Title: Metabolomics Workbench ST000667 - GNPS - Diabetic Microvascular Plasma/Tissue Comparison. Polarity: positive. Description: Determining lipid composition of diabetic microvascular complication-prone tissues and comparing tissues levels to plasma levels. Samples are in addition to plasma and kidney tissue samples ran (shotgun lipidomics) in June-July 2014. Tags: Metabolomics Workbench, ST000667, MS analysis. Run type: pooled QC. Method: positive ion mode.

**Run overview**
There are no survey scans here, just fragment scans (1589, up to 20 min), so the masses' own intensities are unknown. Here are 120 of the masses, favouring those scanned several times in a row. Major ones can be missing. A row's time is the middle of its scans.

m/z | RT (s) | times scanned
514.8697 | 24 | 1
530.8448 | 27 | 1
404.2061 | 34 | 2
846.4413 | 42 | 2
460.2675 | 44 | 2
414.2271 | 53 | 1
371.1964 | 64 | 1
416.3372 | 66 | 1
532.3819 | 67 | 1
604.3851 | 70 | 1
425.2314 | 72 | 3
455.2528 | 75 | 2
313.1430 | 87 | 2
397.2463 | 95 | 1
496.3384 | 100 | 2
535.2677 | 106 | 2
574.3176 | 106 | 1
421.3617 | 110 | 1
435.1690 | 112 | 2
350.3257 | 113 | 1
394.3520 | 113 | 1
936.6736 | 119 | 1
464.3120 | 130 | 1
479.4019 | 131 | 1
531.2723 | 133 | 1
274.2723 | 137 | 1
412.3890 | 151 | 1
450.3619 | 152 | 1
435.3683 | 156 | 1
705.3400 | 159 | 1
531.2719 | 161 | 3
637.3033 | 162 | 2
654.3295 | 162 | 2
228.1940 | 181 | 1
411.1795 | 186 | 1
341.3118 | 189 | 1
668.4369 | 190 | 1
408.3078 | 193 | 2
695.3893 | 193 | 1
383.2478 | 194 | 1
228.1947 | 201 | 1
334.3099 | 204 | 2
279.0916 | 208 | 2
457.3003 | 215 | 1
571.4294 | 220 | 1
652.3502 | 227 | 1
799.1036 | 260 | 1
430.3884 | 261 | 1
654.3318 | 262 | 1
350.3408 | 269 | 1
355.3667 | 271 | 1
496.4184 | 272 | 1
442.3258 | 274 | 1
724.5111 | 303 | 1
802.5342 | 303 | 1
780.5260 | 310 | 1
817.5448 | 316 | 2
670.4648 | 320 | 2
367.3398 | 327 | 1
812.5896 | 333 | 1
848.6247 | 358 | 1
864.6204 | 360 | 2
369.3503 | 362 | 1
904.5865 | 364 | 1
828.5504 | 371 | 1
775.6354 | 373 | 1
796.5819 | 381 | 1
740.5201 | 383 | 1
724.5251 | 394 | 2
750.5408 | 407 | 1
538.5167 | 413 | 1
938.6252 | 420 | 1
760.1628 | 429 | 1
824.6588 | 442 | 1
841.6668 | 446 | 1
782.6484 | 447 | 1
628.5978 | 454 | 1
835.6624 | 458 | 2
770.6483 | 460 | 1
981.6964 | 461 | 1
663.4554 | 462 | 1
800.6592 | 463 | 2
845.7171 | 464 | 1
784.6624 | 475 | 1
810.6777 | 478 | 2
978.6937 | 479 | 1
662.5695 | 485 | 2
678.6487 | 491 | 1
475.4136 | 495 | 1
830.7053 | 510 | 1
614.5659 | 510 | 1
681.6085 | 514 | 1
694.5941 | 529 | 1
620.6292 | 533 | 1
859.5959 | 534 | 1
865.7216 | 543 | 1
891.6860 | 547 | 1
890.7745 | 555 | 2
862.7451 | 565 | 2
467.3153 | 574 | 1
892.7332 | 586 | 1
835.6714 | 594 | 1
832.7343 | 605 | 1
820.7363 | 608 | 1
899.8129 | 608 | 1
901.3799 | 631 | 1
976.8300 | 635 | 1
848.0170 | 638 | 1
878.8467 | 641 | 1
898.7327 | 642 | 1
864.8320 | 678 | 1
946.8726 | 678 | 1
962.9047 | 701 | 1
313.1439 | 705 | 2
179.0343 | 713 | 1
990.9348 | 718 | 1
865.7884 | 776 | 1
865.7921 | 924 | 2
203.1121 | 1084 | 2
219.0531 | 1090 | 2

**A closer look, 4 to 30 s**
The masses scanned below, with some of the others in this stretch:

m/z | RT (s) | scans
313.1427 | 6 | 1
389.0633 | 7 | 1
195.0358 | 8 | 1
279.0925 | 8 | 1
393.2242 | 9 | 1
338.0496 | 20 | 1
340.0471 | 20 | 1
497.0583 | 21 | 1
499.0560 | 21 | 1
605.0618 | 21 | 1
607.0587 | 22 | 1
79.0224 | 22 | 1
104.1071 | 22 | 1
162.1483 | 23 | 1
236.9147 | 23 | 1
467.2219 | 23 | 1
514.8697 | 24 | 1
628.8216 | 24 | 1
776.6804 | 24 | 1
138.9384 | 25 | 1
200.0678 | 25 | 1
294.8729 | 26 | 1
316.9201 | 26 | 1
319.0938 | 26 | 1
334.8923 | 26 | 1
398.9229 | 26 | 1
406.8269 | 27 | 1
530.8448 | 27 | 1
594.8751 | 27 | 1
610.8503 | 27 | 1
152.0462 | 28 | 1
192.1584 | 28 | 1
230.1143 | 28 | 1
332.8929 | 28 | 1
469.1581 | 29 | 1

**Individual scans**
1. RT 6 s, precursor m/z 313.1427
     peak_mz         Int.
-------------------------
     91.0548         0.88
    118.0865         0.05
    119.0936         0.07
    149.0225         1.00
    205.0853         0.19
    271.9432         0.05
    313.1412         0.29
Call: [M+H]+ of C19H20O4; probably Benzyl butyl phthalate, CCCCOC(=O)c1ccccc1C(=O)OCc1ccccc1 or a near isomer. Class: Benzene and substituted derivatives.
Peak assignments: 91.0548 = C7H7+; 149.0225 = C8H5O3+; 205.0853 = C12H13O3+; 313.1412 = C19H21O4+ (precursor)
Ranked candidates for C19H20O4 [M+H]+: Benzyl butyl phthalate, CCCCOC(=O)c1ccccc1C(=O)OCc1ccccc1 (44%); other (56%)

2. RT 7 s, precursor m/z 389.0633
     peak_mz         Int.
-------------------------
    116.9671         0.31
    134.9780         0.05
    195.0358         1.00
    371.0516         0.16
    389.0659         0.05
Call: The ion at 195.0358 would be the monomer if this is a proton-bound dimer. Ranked ion formulas (unconfirmed): C18H17ClF2KN2O+, score 0.42.

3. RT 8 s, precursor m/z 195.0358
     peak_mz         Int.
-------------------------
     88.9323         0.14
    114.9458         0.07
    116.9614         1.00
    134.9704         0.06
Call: Likely inorganic or metal-containing ion.

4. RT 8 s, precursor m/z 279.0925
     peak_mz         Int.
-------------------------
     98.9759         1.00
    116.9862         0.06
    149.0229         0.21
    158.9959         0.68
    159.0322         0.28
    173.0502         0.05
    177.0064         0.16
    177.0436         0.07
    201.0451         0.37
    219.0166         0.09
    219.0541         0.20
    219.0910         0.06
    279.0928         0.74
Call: Composition C18H16OP+; not identified further. Much of the strong signal is not assigned to this ion.

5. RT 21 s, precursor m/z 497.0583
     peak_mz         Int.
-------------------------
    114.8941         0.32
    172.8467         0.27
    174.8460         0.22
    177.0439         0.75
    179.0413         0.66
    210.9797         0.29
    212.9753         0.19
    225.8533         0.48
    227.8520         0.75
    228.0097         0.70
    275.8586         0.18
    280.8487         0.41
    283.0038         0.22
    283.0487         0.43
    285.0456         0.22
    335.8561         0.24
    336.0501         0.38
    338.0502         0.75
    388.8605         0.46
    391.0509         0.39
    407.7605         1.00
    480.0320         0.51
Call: Losses from the precursor: NH3 to 480.0320.

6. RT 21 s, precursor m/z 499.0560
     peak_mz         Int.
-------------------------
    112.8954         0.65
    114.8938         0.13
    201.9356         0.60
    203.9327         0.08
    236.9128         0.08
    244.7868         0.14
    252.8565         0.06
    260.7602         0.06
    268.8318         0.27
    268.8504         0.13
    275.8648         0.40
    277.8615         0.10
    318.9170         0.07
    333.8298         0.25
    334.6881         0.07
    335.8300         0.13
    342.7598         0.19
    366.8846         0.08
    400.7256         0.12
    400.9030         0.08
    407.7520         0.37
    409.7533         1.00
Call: Likely inorganic or metal-containing ion.

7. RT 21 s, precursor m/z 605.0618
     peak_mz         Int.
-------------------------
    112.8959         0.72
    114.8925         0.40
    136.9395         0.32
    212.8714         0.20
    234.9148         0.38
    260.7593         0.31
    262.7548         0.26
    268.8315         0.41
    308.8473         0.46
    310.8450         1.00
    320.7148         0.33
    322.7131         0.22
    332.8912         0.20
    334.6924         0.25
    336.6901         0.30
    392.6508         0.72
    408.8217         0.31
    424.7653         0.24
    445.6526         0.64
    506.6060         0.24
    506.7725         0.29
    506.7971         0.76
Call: Likely inorganic or metal-containing ion.

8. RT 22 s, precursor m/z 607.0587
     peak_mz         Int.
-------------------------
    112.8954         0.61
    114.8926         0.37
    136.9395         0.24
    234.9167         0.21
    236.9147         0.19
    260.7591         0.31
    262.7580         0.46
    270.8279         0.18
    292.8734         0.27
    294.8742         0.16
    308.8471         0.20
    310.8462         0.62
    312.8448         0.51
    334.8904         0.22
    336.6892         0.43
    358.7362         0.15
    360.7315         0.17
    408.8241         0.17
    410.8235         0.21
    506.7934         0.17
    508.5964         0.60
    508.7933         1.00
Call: Likely inorganic or metal-containing ion.

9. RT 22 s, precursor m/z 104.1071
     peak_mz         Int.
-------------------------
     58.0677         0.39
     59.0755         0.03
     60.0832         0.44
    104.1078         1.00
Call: Composition C5H14NO+; not identified further. This scan alone may not settle the call.

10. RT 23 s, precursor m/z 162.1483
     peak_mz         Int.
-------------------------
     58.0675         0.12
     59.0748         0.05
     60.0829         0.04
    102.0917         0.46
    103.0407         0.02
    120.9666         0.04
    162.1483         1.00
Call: Composition C8H20NO2+; not identified further.
Peak assignments: 102.0917 = C5H12NO+ (C3H8O lost); 162.1483 = C8H20NO2+ (precursor)
Ranked candidates for C8H20NO2 [M]+: CCCOC(O)C[N+](C)(C)C (in silico) (14%); CC(C)OC(O)C[N+](C)(C)C (in silico) (7%); 2,4-dihydroxypentyl(trimethyl)azanium, CC(O)CC(O)C[N+](C)(C)C (4%); other (75%)

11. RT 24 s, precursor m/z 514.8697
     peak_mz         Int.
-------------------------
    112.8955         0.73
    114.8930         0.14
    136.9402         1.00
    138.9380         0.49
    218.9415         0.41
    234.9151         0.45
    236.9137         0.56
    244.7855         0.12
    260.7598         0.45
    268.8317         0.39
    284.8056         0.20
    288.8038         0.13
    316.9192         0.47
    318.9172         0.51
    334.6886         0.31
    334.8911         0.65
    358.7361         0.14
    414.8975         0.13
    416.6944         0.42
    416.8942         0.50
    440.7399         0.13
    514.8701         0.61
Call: Likely inorganic or metal-containing ion.

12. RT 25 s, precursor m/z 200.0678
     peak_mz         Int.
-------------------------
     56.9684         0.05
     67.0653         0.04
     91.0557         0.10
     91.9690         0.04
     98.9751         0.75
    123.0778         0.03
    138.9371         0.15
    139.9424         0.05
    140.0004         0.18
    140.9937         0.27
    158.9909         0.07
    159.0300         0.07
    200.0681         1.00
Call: Best ion formula, uncertain: C7H15KNO3+. This ion alone may not settle the call.

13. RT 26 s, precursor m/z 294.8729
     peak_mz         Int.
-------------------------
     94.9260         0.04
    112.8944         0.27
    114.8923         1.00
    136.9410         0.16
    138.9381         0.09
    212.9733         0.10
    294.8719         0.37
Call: Likely inorganic or metal-containing ion.

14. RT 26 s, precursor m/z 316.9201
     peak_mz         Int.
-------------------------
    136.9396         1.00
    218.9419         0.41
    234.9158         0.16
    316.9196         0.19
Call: Likely salt cluster ion: C4H9O8PNaK2+.

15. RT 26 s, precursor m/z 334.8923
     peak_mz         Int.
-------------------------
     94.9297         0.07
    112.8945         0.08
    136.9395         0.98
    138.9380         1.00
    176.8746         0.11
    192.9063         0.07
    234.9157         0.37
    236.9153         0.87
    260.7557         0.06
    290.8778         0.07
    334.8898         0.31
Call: Likely inorganic or metal-containing ion.

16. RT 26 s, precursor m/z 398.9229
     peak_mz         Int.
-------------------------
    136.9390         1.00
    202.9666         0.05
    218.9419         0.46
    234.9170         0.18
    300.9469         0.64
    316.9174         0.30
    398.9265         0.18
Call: Likely inorganic or metal-containing ion.

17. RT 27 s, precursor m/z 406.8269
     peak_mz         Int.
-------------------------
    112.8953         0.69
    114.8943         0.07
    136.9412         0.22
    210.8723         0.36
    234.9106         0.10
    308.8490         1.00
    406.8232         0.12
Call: Likely inorganic or metal-containing ion.

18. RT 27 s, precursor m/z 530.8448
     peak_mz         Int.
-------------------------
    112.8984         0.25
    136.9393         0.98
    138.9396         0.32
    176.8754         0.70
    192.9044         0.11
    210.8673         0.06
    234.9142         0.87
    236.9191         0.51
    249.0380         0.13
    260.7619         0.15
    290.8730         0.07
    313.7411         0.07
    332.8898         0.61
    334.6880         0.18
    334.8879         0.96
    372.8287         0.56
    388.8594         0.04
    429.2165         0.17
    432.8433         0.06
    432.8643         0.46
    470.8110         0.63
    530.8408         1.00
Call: Likely inorganic or metal-containing ion.

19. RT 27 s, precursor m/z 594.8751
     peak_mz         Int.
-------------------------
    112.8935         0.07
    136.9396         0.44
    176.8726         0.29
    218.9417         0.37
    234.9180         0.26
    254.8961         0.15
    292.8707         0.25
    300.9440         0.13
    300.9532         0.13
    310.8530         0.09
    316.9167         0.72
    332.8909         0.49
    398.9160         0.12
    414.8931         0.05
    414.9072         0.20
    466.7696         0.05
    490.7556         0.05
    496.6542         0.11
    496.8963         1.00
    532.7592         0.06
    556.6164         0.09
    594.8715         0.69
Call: Likely inorganic or metal-containing ion.

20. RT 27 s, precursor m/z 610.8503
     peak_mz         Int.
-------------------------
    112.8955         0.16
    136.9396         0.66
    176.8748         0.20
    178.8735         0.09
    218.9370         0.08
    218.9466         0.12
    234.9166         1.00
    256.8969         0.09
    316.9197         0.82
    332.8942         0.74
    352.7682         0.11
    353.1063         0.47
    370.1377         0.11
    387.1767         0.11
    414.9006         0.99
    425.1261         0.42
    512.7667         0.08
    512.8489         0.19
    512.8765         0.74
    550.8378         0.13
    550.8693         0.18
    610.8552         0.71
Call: Likely inorganic or metal-containing ion.

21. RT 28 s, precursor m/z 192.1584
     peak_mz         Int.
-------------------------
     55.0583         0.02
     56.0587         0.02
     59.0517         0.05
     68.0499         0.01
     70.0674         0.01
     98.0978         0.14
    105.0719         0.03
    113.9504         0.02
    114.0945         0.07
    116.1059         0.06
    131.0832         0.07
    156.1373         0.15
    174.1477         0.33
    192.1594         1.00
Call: Losses from the precursor: H2O to 174.1477, 2 H2O to 156.1373.

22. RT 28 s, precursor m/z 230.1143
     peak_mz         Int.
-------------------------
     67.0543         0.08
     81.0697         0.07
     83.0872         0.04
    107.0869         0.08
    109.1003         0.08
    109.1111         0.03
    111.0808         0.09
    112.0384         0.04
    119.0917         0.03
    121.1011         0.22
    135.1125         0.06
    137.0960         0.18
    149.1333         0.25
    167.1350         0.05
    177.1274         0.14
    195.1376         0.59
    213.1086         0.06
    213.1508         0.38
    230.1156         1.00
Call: Low-mass fragments fit 149.1333 C11H17+, 121.1011 C9H13+, 111.0808 C7H11O+, 81.0697 C6H9+, 67.0543 C5H7+.

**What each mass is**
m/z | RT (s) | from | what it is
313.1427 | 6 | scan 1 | likely Benzyl butyl phthalate or an isomer, C19H20O4 [M+H]+, usually a lab contaminant
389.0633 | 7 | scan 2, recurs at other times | unknown (perhaps background, or a peak's tail)
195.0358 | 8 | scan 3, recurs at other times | probably an inorganic or metal-containing ion (perhaps background, or a peak's tail)
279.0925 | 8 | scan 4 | probably C18H16OP+ (the spectrum may be mixed)
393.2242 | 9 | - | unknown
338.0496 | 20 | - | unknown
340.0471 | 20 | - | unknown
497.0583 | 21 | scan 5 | unknown
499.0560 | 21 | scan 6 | probably an inorganic or metal-containing ion
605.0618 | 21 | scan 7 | probably an inorganic or metal-containing ion
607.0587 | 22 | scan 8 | probably an inorganic or metal-containing ion
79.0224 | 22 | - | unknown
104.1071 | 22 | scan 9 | probably C5H14NO+
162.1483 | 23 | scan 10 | C8H20NO2+
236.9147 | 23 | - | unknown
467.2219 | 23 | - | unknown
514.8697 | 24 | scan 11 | probably an inorganic or metal-containing ion
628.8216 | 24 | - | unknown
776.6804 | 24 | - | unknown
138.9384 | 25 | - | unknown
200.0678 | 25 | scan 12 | tentatively C7H15KNO3+
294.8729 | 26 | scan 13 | probably an inorganic or metal-containing ion
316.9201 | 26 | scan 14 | probably a salt cluster ion
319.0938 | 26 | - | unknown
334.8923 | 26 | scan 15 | probably an inorganic or metal-containing ion
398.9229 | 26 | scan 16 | probably an inorganic or metal-containing ion
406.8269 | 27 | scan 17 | probably an inorganic or metal-containing ion
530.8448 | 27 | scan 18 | probably an inorganic or metal-containing ion
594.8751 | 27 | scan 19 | probably an inorganic or metal-containing ion
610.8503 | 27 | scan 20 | probably an inorganic or metal-containing ion
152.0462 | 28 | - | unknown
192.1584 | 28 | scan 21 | unknown
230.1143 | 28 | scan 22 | unknown
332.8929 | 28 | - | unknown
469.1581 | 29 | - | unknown